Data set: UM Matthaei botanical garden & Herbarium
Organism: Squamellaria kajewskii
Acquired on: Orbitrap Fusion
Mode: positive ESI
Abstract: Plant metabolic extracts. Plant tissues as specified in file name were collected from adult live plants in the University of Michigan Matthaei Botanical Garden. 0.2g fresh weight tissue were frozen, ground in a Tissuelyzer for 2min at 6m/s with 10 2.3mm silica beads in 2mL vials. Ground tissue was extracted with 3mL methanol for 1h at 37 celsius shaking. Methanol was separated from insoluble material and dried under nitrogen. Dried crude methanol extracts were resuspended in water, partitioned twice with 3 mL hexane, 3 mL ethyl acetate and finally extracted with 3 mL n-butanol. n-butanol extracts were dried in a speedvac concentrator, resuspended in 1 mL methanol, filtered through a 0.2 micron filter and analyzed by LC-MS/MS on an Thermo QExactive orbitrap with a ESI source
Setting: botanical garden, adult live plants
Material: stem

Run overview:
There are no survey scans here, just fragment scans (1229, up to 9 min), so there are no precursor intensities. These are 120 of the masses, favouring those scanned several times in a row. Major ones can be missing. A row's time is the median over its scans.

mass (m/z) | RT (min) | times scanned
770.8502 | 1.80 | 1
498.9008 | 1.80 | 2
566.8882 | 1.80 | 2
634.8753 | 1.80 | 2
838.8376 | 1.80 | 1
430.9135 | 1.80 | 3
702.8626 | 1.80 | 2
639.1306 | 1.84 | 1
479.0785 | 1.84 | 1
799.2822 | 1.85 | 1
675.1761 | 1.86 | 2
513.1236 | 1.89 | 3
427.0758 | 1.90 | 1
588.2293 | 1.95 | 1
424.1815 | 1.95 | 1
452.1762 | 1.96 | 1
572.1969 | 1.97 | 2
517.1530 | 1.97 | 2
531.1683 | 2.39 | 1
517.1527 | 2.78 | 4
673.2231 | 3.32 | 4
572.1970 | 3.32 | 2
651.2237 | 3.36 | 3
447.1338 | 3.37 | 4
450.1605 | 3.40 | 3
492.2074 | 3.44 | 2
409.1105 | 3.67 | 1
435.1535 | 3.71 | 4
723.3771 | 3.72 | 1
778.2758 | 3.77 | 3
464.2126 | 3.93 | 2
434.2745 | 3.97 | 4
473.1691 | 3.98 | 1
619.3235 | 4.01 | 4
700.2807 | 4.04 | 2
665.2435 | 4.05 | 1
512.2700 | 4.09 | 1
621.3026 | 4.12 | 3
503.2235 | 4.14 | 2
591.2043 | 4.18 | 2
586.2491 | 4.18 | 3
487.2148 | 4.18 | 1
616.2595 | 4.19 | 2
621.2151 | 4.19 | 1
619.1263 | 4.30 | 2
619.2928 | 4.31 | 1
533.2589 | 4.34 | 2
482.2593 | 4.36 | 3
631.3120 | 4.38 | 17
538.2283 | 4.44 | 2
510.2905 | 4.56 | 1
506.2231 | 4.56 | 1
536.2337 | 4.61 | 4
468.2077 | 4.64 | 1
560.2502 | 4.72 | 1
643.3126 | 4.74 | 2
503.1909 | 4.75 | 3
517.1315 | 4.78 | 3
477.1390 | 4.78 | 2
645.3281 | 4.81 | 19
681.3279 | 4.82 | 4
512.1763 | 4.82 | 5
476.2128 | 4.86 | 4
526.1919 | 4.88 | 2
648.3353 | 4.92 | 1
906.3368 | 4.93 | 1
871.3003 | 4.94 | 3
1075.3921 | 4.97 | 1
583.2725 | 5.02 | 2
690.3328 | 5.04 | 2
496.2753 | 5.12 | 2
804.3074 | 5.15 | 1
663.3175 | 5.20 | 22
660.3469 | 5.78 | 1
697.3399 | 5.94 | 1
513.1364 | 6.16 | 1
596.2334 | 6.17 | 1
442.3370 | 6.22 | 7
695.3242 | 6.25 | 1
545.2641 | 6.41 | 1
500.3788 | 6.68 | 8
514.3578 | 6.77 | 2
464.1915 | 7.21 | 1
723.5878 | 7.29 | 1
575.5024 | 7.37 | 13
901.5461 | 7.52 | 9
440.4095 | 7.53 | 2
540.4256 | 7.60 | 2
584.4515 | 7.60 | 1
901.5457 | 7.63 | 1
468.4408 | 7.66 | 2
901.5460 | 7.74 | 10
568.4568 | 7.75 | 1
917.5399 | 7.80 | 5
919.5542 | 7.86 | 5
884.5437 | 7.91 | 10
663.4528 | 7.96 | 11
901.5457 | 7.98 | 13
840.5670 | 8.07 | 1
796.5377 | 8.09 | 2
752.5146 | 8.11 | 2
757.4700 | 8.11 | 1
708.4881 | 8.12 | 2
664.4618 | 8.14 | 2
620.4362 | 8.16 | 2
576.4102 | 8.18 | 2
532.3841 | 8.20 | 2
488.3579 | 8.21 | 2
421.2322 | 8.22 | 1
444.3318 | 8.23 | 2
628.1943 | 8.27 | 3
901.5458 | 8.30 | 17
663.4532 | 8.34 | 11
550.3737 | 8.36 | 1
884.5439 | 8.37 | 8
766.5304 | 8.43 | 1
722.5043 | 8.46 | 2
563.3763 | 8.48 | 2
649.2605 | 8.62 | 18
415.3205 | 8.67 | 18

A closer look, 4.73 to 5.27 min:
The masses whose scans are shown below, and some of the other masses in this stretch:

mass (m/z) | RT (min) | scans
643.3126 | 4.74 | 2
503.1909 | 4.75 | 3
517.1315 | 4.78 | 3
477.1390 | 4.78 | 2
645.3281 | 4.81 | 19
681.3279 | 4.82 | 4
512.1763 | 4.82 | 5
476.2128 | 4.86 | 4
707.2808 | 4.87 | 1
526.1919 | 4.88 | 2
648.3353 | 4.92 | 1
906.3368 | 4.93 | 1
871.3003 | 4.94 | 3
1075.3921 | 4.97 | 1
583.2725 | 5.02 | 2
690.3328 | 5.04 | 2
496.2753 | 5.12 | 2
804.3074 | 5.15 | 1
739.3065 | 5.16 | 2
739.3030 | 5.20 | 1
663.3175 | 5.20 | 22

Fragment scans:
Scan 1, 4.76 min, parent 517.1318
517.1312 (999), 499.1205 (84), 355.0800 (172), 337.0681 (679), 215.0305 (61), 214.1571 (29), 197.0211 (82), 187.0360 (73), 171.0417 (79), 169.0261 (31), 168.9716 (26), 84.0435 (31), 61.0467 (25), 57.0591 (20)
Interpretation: Ion C23H26NaO12+, likely [M+Na]+ of C23H26O12; structure open. (p = 0.98). Likely class: Prenol lipids.
Candidates for C23H26O12 [M+Na]+, with the chance of each: O=C(O)C1=COC(OC2OC(CO)C(O)C(O)C2O)C2C(COC(=O)c3ccccc3)=CCC12O (0.44); none of these (0.56)
Assigned peaks: 169.0261: C9H6NaO2+; 171.0417: C9H8NaO2+; 187.0360: C9H8NaO3+; 197.0211: C10H6NaO3+; 337.0681: C17H14NaO6+; 355.0800: C17H16NaO7+; 499.1205: C23H24NaO11+ loss of H2O; 517.1312: C23H26NaO12+ (precursor)

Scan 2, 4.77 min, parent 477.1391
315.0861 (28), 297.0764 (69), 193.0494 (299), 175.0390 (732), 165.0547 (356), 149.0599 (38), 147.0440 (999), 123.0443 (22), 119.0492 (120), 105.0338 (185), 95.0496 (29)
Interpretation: [M+H]+ of C23H24O11; a weak lead is O=C1OC2C=C(COC(=O)c3ccccc3)C3C(OC4OC(CO)C(O)C(O)C4O)OC=C1C23 or something close to it. (p = 0.51). Likely class: Prenol lipids.
Candidates, with the chance of each: O=C1OC2C=C(COC(=O)c3ccccc3)C3C(OC4OC(CO)C(O)C(O)C4O)OC=C1C23 as [M+H]+ (0.35); O=C(O)C1=COC(OC2OC(CO)C(O)C(O)C2O)C2C(COC(=O)c3ccccc3)=CC(O)C12 as [M+H-H2O]+ (0.08); O=C(O)C1=COC(OC2OC(CO)C(O)C(O)C2O)C2C(COC(=O)c3ccccc3)=CCC12O as [M+H-H2O]+ (0.06); none of these (0.51)
Assigned peaks: 105.0338: C7H5O+; 119.0492: C8H7O+; 147.0440: C9H7O2+; 165.0547: C9H9O3+; 175.0390: C10H7O3+; 193.0494: C10H9O4+; 297.0764: C17H13O5+

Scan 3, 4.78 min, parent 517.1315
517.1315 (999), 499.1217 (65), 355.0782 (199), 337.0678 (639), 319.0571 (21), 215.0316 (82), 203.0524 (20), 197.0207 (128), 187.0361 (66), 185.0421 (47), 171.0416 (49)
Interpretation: Ion C23H26NaO12+, likely [M+Na]+ of C23H26O12; structure open. (p = 0.99). Likely class: Prenol lipids.
Candidates for C23H26O12 [M+Na]+, with the chance of each: O=C(O)C1=COC(OC2OC(CO)C(O)C(O)C2O)C2C(COC(=O)c3ccccc3)=CCC12O (0.44); none of these (0.56)
Assigned peaks: 171.0416: C9H8NaO2+; 185.0421: C6H10NaO5+; 187.0361: C9H8NaO3+; 197.0207: C10H6NaO3+; 215.0316: C10H8NaO4+; 337.0678: C17H14NaO6+; 355.0782: C17H16NaO7+; 499.1217: C23H24NaO11+ loss of H2O; 517.1315: C23H26NaO12+ (precursor)

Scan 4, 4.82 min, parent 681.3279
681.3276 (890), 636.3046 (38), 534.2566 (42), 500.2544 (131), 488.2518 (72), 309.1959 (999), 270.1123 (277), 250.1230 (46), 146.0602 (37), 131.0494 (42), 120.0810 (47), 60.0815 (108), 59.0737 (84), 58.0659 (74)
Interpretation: By mass alone: 60.0815 C3H10N+, 58.0659 C3H8N+.

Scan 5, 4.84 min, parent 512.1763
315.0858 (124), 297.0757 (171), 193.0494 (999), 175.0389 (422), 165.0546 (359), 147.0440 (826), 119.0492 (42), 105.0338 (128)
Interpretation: Elutes with scan 1, and together they fit one molecule, C23H26O12, as [M+Na]+ there and [M+NH4]+ here. [M+NH4]+ of C23H26O12; a weak lead is O=C(O)C1=COC(OC2OC(CO)C(O)C(O)C2O)C2C(COC(=O)c3ccccc3)=CCC12O or something close to it. (p = 0.51).
Candidates for C23H26O12 [M+NH4]+, with the chance of each: O=C(O)C1=COC(OC2OC(CO)C(O)C(O)C2O)C2C(COC(=O)c3ccccc3)=CCC12O (0.20); O=C(O)C1=COC(OC2OC(CO)C(O)C(O)C2O)C2C(COC(=O)c3ccccc3)=CC(O)C12 (0.18); none of these (0.62)
Assigned peaks: 105.0338: C7H5O+; 119.0492: C8H7O+; 147.0440: C9H7O2+; 165.0546: C9H9O3+; 175.0389: C10H7O3+; 193.0494: C10H9O4+; 315.0858: C17H15O6+

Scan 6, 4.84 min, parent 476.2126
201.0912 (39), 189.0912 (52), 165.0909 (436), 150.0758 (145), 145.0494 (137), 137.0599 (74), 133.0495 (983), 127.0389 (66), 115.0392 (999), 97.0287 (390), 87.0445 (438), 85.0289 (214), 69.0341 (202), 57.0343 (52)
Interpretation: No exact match. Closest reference: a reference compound, CC(C)=CCc1cc(OC2OC(COC3OCC(O)(CO)C3O)C(O)C(O)C2O)ccc1O ([M+NH4]+ 490.2283), shifted by -14.0157 (-CH2). 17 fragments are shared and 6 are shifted. Formula C21H30O11, [M+NH4]+. Probably one CH2 fewer (demethylated form or lower homolog); the site is not known. The formula is firmer than the structure.
Assigned peaks: 57.0343: C3H5O+; 69.0341: C4H5O+; 85.0289: C4H5O2+; 87.0445: C4H7O2+; 97.0287: C5H5O2+; 115.0392: C5H7O3+; 127.0389: C6H7O3+; 133.0495: C5H9O4+; 145.0494: C6H9O4+; 150.0758: C5H12NO4+; 165.0909: C10H13O2+; 189.0912: C12H13O2+

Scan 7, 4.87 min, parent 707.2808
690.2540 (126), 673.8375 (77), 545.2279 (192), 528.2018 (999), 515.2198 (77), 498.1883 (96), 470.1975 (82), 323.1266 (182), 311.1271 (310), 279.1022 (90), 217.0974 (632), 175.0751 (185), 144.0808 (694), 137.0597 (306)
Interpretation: Ion formula probably C37H43N2O12+. This ion alone may not settle the call. (p = 0.61).
Assigned peaks: 137.0597: C8H9O2+; 144.0808: C10H10N+; 175.0751: C11H11O2+; 217.0974: C12H13N2O2+; 279.1022: C18H15O3+; 311.1271: C19H19O4+; 323.1266: C20H19O4+; 470.1975: C29H28NO5+; 528.2018: C31H30NO7+; 545.2279: C31H33N2O7+; 690.2540: C37H40NO12+ loss of NH3

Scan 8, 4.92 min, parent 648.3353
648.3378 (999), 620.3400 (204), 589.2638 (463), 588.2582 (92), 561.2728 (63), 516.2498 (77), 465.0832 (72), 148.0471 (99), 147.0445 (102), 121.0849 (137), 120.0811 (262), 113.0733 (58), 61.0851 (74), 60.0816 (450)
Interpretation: Mass differences fit CO to 620.3400, C3H9N to 589.2638. By mass alone: 120.0811 C8H10N+, 60.0816 C3H10N+. Commonly read as 120.0811 (phenylalanine immonium), though other structures fit.

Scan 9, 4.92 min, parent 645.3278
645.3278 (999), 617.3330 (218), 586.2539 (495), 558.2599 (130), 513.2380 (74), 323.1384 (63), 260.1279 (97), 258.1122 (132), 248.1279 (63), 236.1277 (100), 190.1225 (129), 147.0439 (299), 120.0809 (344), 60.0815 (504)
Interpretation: Mass differences fit CO to 617.3330, C3H9N to 586.2539. By mass alone: 120.0809 C8H10N+, 60.0815 C3H10N+. Commonly read as 120.0809 (phenylalanine immonium), though other structures fit.

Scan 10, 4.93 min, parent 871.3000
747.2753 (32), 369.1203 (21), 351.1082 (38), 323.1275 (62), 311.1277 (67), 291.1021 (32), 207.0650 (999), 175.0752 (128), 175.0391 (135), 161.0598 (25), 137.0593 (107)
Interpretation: Ion formula probably C43H51O19+. (p = 0.73).
Assigned peaks: 137.0593: C8H9O2+; 175.0391: C10H7O3+; 175.0752: C11H11O2+; 207.0650: C11H11O4+; 311.1277: C19H19O4+; 323.1275: C20H19O4+

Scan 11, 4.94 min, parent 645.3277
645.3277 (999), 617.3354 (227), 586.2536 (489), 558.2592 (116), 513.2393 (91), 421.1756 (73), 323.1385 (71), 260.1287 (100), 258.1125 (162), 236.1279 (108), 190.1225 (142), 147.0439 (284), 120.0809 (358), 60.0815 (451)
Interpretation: Mass differences fit CO to 617.3354, C3H9N to 586.2536. By mass alone: 120.0809 C8H10N+, 60.0815 C3H10N+. Commonly read as 120.0809 (phenylalanine immonium), though other structures fit.

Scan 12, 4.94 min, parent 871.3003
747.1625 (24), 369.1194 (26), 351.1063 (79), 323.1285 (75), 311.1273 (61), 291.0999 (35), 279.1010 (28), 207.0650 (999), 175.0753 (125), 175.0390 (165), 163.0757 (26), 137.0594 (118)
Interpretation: Ion formula probably C43H51O19+. (p = 0.73).
Assigned peaks: 137.0594: C8H9O2+; 175.0390: C10H7O3+; 175.0753: C11H11O2+; 207.0650: C11H11O4+; 311.1273: C19H19O4+; 323.1285: C20H19O4+; 351.1063: C17H19O8+

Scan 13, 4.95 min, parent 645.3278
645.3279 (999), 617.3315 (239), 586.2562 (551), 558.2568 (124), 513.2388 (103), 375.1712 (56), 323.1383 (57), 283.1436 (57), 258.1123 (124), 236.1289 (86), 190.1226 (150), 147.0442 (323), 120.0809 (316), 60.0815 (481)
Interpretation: Mass differences fit CO to 617.3315, C3H9N to 586.2562. By mass alone: 120.0809 C8H10N+, 60.0815 C3H10N+. Commonly read as 120.0809 (phenylalanine immonium), though other structures fit.

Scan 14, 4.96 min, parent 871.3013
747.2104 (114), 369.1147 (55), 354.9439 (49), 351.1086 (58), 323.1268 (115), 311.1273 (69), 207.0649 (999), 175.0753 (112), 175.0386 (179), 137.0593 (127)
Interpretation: Ion formula probably C43H51O19+. (p = 0.73).
Assigned peaks: 137.0593: C8H9O2+; 175.0386: C10H7O3+; 175.0753: C11H11O2+; 207.0649: C11H11O4+; 311.1273: C19H19O4+; 323.1268: C20H19O4+; 351.1086: C17H19O8+; 747.2104: C35H39O18+

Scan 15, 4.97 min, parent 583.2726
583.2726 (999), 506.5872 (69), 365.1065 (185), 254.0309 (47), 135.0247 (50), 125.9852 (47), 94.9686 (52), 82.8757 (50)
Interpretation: Composition C27H44NaO12+; not identified further. A better scan would help confirm this.

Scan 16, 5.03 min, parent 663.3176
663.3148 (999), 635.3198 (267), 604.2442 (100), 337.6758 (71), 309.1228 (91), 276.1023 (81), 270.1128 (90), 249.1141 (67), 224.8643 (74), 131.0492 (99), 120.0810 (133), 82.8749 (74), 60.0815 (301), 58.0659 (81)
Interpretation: Mass differences fit C3H9N to 604.2442. By mass alone: 120.0810 C8H10N+, 60.0815 C3H10N+, 58.0659 C3H8N+. Commonly read as 120.0810 (phenylalanine immonium), though other structures fit.

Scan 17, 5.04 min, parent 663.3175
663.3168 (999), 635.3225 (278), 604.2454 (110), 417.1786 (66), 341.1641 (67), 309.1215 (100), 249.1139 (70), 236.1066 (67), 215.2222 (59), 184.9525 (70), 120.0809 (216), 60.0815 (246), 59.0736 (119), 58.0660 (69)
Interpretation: Ion formula probably C39H43N4O6+. (p = 0.70).
Candidates for C39H42N4O6 [M+H]+, with the chance of each: C[N+](C)(C)C(Cc1ccccc1)C(=O)NC1C(O)=NC(Cc2ccccc2)C(O)=NC(C(=O)[O-])Cc2ccc(cc2)OC1c1ccccc1 (in silico) (0.15); none of these (0.85)
Assigned peaks: 58.0660: C3H8N+; 60.0815: C3H10N+; 120.0809: C8H10N+; 215.2222: C11H27N4+; 236.1066: C16H14NO+; 249.1139: C15H13N4+; 309.1215: C15H19NO6+•; 341.1641: C23H21N2O+; 417.1786: C20H25N4O6+; 604.2454: C36H34N3O6+ loss of C3H9N; 635.3225: C38H43N4O5+ loss of CO; 663.3168: C39H43N4O6+ (precursor)

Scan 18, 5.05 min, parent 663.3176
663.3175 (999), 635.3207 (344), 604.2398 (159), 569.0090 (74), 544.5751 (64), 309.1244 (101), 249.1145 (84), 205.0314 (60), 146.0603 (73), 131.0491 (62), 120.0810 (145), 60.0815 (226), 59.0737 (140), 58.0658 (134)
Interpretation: Ion formula probably C39H43N4O6+. (p = 0.70).
Candidates for C39H42N4O6 [M+H]+, with the chance of each: C[N+](C)(C)C(Cc1ccccc1)C(=O)NC1C(O)=NC(Cc2ccccc2)C(O)=NC(C(=O)[O-])Cc2ccc(cc2)OC1c1ccccc1 (in silico) (0.15); none of these (0.85)
Assigned peaks: 58.0658: C3H8N+; 60.0815: C3H10N+; 120.0810: C8H10N+; 131.0491: C9H7O+; 146.0603: C9H8NO+; 249.1145: C15H13N4+; 309.1244: C18H17N2O3+; 635.3207: C38H43N4O5+ loss of CO; 663.3175: C39H43N4O6+ (precursor)

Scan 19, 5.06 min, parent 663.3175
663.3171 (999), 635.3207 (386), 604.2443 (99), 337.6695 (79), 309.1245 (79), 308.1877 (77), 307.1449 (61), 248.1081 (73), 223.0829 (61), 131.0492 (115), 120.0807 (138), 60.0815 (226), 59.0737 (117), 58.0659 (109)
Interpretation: Ion formula probably C39H43N4O6+. (p = 0.70).
Candidates for C39H42N4O6 [M+H]+, with the chance of each: C[N+](C)(C)C(Cc1ccccc1)C(=O)NC1C(O)=NC(Cc2ccccc2)C(O)=NC(C(=O)[O-])Cc2ccc(cc2)OC1c1ccccc1 (in silico) (0.15); none of these (0.85)
Assigned peaks: 58.0659: C3H8N+; 60.0815: C3H10N+; 120.0807: C8H10N+; 131.0492: C9H7O+; 223.0829: C9H11N4O3+; 248.1081: C17H14NO+; 307.1449: C19H19N2O2+; 308.1877: C20H24N2O+•; 309.1245: C18H17N2O3+; 604.2443: C36H34N3O6+ loss of C3H9N; 635.3207: C38H43N4O5+ loss of CO; 663.3171: C39H43N4O6+ (precursor)

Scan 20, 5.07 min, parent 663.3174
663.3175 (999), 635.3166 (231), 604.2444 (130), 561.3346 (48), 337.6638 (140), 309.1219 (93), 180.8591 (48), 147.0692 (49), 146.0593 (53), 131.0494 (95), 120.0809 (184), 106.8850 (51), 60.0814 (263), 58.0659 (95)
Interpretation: Mass differences fit C3H9N to 604.2444. By mass alone: 120.0809 C8H10N+, 60.0814 C3H10N+, 58.0659 C3H8N+. Commonly read as 120.0809 (phenylalanine immonium), though other structures fit.

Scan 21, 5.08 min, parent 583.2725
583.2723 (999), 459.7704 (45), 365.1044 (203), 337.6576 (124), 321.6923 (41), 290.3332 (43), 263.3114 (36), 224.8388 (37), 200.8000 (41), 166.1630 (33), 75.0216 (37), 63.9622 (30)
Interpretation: Ion formula probably C27H44NaO12+.

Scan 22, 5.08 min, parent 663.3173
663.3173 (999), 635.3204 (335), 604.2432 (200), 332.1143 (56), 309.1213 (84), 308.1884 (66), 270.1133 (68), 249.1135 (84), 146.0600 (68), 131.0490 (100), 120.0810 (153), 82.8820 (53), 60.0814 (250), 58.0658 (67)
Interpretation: Ion formula probably C39H43N4O6+. (p = 0.70).
Candidates for C39H42N4O6 [M+H]+, with the chance of each: C[N+](C)(C)C(Cc1ccccc1)C(=O)NC1C(O)=NC(Cc2ccccc2)C(O)=NC(C(=O)[O-])Cc2ccc(cc2)OC1c1ccccc1 (in silico) (0.15); none of these (0.85)
Assigned peaks: 58.0658: C3H8N+; 60.0814: C3H10N+; 120.0810: C8H10N+; 131.0490: C9H7O+; 146.0600: C9H8NO+; 270.1133: C16H16NO3+; 308.1884: C20H24N2O+•; 309.1213: C15H19NO6+•; 332.1143: C17H18NO6+; 604.2432: C36H34N3O6+ loss of C3H9N; 635.3204: C38H43N4O5+ loss of CO; 663.3173: C39H43N4O6+ (precursor)

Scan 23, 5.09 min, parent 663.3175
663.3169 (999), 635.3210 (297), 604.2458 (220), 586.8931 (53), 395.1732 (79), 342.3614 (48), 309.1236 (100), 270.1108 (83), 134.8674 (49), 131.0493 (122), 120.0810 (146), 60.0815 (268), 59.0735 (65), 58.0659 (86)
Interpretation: Ion formula probably C39H43N4O6+. (p = 0.70).
Candidates for C39H42N4O6 [M+H]+, with the chance of each: C[N+](C)(C)C(Cc1ccccc1)C(=O)NC1C(O)=NC(Cc2ccccc2)C(O)=NC(C(=O)[O-])Cc2ccc(cc2)OC1c1ccccc1 (in silico) (0.15); none of these (0.85)
Assigned peaks: 58.0659: C3H8N+; 60.0815: C3H10N+; 120.0810: C8H10N+; 131.0493: C9H7O+; 309.1236: C18H17N2O3+; 604.2458: C36H34N3O6+ loss of C3H9N; 635.3210: C38H43N4O5+ loss of CO; 663.3169: C39H43N4O6+ (precursor)

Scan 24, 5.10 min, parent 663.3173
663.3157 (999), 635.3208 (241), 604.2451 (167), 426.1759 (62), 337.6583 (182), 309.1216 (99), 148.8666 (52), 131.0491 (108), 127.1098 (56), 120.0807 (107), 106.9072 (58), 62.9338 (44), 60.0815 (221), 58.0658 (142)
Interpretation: Mass differences fit CO to 635.3208, C3H9N to 604.2451. By mass alone: 120.0807 C8H10N+, 60.0815 C3H10N+, 58.0658 C3H8N+. Commonly read as 120.0807 (phenylalanine immonium), though other structures fit.

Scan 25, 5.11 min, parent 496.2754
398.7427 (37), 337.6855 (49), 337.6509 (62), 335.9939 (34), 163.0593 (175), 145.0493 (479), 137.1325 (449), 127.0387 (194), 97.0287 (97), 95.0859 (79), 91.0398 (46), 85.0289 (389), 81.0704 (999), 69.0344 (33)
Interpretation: [M+NH4]+ of C22H38O11; a weak lead is Jasminoside N, CC(C)=CCCC(C)=CCOC1OC(COC2OC(CO)C(O)C(O)C2O)C(O)C(O)C1O or something close to it. (p = 0.51). Likely class: Prenol lipids.
Candidates for C22H38O11 [M+NH4]+, with the chance of each: Jasminoside N, CC(C)=CCCC(C)=CCOC1OC(COC2OC(CO)C(O)C(O)C2O)C(O)C(O)C1O (0.12); C=CC(C)(CCC=C(C)C)OC1OC(CO)C(OC2OC(CO)C(O)C(O)C2O)C(O)C1O (0.09); CC(C)=CCCC(C)=CCOC1OC(CO)C(OC2OC(CO)C(O)C(O)C2O)C(O)C1O (0.06); C=CC(C)(CCC=C(C)C)OC1OC(COC2OC(CO)C(O)C(O)C2O)C(O)C(O)C1O (in silico) (0.03); none of these (0.70)
Assigned peaks: 81.0704: C6H9+; 85.0289: C4H5O2+; 91.0398: C3H7O3+; 95.0859: C7H11+; 97.0287: C5H5O2+; 127.0387: C6H7O3+; 137.1325: C10H17+; 145.0493: C6H9O4+; 163.0593: C6H11O5+

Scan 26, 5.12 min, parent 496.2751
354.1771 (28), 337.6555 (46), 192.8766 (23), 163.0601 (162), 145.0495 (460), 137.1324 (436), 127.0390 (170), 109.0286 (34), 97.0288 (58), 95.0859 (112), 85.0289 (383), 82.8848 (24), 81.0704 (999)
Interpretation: [M+NH4]+ of C22H38O11; a weak lead is Jasminoside N, CC(C)=CCCC(C)=CCOC1OC(COC2OC(CO)C(O)C(O)C2O)C(O)C(O)C1O or something close to it. (p = 0.51). Likely class: Prenol lipids.
Candidates for C22H38O11 [M+NH4]+, with the chance of each: Jasminoside N, CC(C)=CCCC(C)=CCOC1OC(COC2OC(CO)C(O)C(O)C2O)C(O)C(O)C1O (0.12); C=CC(C)(CCC=C(C)C)OC1OC(CO)C(OC2OC(CO)C(O)C(O)C2O)C(O)C1O (0.09); CC(C)=CCCC(C)=CCOC1OC(CO)C(OC2OC(CO)C(O)C(O)C2O)C(O)C1O (0.06); C=CC(C)(CCC=C(C)C)OC1OC(COC2OC(CO)C(O)C(O)C2O)C(O)C(O)C1O (in silico) (0.03); none of these (0.70)
Assigned peaks: 81.0704: C6H9+; 85.0289: C4H5O2+; 95.0859: C7H11+; 97.0288: C5H5O2+; 127.0390: C6H7O3+; 137.1324: C10H17+; 145.0495: C6H9O4+; 163.0601: C6H11O5+

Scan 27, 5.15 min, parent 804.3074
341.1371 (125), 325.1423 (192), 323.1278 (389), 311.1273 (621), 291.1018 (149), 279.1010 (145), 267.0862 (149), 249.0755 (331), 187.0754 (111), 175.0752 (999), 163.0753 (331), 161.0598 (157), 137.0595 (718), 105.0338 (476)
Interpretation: No annotation.

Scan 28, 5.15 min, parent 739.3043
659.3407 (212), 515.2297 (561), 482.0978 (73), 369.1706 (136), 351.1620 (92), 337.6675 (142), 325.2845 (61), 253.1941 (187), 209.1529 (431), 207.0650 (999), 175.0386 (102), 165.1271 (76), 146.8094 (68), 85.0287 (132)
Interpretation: Mass differences fit HPO3 to 659.3407. By mass alone: 85.0287 C4H5O2+.

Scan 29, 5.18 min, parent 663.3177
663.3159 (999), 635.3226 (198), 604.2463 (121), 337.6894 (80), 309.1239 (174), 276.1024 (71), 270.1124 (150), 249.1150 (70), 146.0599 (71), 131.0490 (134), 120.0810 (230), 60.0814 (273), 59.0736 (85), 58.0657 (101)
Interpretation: Ion formula probably C39H43N4O6+. (p = 0.70).
Candidates for C39H42N4O6 [M+H]+, with the chance of each: C[N+](C)(C)C(Cc1ccccc1)C(=O)NC1C(O)=NC(Cc2ccccc2)C(O)=NC(C(=O)[O-])Cc2ccc(cc2)OC1c1ccccc1 (in silico) (0.15); none of these (0.85)
Assigned peaks: 58.0657: C3H8N+; 60.0814: C3H10N+; 120.0810: C8H10N+; 131.0490: C9H7O+; 146.0599: C9H8NO+; 270.1124: C16H16NO3+; 276.1024: C18H14NO2+; 309.1239: C18H17N2O3+; 604.2463: C36H34N3O6+ loss of C3H9N; 635.3226: C38H43N4O5+ loss of CO; 663.3159: C39H43N4O6+ (precursor)

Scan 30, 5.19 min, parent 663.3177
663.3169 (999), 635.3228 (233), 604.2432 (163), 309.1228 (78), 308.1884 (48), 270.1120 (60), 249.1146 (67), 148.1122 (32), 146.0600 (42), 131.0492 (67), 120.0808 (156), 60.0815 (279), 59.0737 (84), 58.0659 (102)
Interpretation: Ion formula probably C39H43N4O6+. (p = 0.70).
Candidates for C39H42N4O6 [M+H]+, with the chance of each: C[N+](C)(C)C(Cc1ccccc1)C(=O)NC1C(O)=NC(Cc2ccccc2)C(O)=NC(C(=O)[O-])Cc2ccc(cc2)OC1c1ccccc1 (in silico) (0.15); none of these (0.85)
Assigned peaks: 58.0659: C3H8N+; 60.0815: C3H10N+; 120.0808: C8H10N+; 131.0492: C9H7O+; 146.0600: C9H8NO+; 148.1122: C10H14N+; 249.1146: C15H13N4+; 270.1120: C16H16NO3+; 308.1884: C20H24N2O+•; 309.1228: C18H17N2O3+; 604.2432: C36H34N3O6+ loss of C3H9N; 635.3228: C38H43N4O5+ loss of CO; 663.3169: C39H43N4O6+ (precursor)

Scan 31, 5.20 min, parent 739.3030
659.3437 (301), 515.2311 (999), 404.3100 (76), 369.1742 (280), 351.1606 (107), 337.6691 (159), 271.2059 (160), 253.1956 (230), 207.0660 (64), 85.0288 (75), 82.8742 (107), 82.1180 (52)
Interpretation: Ion formula probably C33H55O14S2+. (p = 0.55).
Assigned peaks: 85.0288: C4H5O2+; 207.0660: C11H11O4+; 253.1956: C19H25+; 271.2059: C19H27O+; 351.1606: C22H23O4+; 515.2311: C25H39O9S+; 659.3437: C33H55O11S+ loss of SO3

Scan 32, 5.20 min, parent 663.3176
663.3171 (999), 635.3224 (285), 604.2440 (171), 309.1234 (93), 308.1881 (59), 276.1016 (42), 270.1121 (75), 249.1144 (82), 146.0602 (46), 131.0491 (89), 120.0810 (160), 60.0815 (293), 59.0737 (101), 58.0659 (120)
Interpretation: Ion formula probably C39H43N4O6+. (p = 0.70).
Candidates for C39H42N4O6 [M+H]+, with the chance of each: C[N+](C)(C)C(Cc1ccccc1)C(=O)NC1C(O)=NC(Cc2ccccc2)C(O)=NC(C(=O)[O-])Cc2ccc(cc2)OC1c1ccccc1 (in silico) (0.15); none of these (0.85)
Assigned peaks: 58.0659: C3H8N+; 60.0815: C3H10N+; 120.0810: C8H10N+; 131.0491: C9H7O+; 146.0602: C9H8NO+; 249.1144: C15H13N4+; 270.1121: C16H16NO3+; 276.1016: C18H14NO2+; 308.1881: C20H24N2O+•; 309.1234: C18H17N2O3+; 604.2440: C36H34N3O6+ loss of C3H9N; 635.3224: C38H43N4O5+ loss of CO; 663.3171: C39H43N4O6+ (precursor)

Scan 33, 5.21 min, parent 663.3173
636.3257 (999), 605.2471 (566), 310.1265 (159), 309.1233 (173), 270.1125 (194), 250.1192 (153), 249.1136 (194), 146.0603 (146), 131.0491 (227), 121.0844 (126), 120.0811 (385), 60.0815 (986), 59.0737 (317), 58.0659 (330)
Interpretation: By mass alone: 120.0811 C8H10N+, 60.0815 C3H10N+, 58.0659 C3H8N+. Commonly read as 120.0811 (phenylalanine immonium), though other structures fit.

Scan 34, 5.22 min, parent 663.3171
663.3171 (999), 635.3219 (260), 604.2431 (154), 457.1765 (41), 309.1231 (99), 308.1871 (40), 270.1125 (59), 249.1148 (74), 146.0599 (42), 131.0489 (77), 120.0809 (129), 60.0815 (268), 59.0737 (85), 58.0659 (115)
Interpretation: Ion formula probably C39H43N4O6+. (p = 0.70).
Candidates for C39H42N4O6 [M+H]+, with the chance of each: C[N+](C)(C)C(Cc1ccccc1)C(=O)NC1C(O)=NC(Cc2ccccc2)C(O)=NC(C(=O)[O-])Cc2ccc(cc2)OC1c1ccccc1 (in silico) (0.15); none of these (0.85)
Assigned peaks: 58.0659: C3H8N+; 60.0815: C3H10N+; 120.0809: C8H10N+; 131.0489: C9H7O+; 146.0599: C9H8NO+; 270.1125: C16H16NO3+; 308.1871: C17H26NO4+; 309.1231: C18H17N2O3+; 457.1765: C27H25N2O5+; 604.2431: C36H34N3O6+ loss of C3H9N; 635.3219: C38H43N4O5+ loss of CO; 663.3171: C39H43N4O6+ (precursor)

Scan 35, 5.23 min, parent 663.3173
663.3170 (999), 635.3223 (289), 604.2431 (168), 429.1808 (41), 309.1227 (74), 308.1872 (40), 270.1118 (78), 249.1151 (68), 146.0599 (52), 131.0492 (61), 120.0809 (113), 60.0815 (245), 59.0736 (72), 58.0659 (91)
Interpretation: Ion formula probably C39H43N4O6+. (p = 0.70).
Candidates for C39H42N4O6 [M+H]+, with the chance of each: C[N+](C)(C)C(Cc1ccccc1)C(=O)NC1C(O)=NC(Cc2ccccc2)C(O)=NC(C(=O)[O-])Cc2ccc(cc2)OC1c1ccccc1 (in silico) (0.15); none of these (0.85)
Assigned peaks: 58.0659: C3H8N+; 60.0815: C3H10N+; 120.0809: C8H10N+; 131.0492: C9H7O+; 146.0599: C9H8NO+; 249.1151: C17H15NO+•; 270.1118: C16H16NO3+; 308.1872: C17H26NO4+; 309.1227: C18H17N2O3+; 429.1808: C26H25N2O4+; 604.2431: C36H34N3O6+ loss of C3H9N; 635.3223: C38H43N4O5+ loss of CO; 663.3170: C39H43N4O6+ (precursor)

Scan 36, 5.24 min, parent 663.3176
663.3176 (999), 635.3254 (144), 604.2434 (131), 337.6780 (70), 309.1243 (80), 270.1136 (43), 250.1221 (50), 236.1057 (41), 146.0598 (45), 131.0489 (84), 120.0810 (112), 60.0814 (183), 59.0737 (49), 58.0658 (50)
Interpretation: Mass differences fit CO to 635.3254, C3H9N to 604.2434. By mass alone: 120.0810 C8H10N+, 60.0814 C3H10N+, 58.0658 C3H8N+. Commonly read as 120.0810 (phenylalanine immonium), though other structures fit.

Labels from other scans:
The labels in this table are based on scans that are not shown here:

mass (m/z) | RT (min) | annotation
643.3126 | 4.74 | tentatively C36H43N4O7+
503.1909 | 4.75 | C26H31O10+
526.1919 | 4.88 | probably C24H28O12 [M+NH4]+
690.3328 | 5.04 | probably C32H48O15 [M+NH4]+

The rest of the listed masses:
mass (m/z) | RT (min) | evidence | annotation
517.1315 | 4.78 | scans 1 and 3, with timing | probably [M+Na]+ of the molecule that gives 512.1763 (C23H26O12)
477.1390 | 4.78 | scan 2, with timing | tentatively O=C1OC2C=C(COC(=O)c3ccccc3)C3C(OC4OC(CO)C(O)C(O)C4O)OC=C1C23 or an isomer, C23H24O11 [M+H]+, though it may just be [M+H-H2O]+ of the molecule that gives 512.1763 (C23H26O12)
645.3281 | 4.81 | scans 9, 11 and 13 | unknown
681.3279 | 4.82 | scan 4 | unknown
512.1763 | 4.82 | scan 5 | tentatively O=C(O)C1=COC(OC2OC(CO)C(O)C(O)C2O)C2C(COC(=O)c3ccccc3)=CCC12O or an isomer, C23H26O12 [M+NH4]+
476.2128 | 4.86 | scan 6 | probably C21H30O11 [M+NH4]+
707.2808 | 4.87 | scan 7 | tentatively C37H43N2O12+
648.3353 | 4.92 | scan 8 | unknown
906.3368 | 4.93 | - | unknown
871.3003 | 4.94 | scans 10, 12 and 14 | tentatively C43H51O19+
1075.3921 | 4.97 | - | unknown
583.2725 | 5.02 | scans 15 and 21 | probably C27H44NaO12+
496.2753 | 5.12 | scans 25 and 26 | tentatively Jasminoside N or an isomer, C22H38O11 [M+NH4]+
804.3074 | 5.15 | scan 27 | unknown
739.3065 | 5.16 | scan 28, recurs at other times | unknown (perhaps background, or a peak's tail)
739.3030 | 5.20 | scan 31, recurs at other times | tentatively C33H55O14S2+ (perhaps background, or a peak's tail)
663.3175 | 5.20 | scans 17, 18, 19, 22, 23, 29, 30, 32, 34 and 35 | tentatively C39H43N4O6+

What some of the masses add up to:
- At 4.82 min, 2 masses probably come from one molecule, tentatively O=C(O)C1=COC(OC2OC(CO)C(O)C(O)C2O)C2C(COC(=O)c3ccccc3)=CCC12O or an isomer (C23H26O12): 512.1763 [M+NH4]+ and 517.1315 [M+Na]+.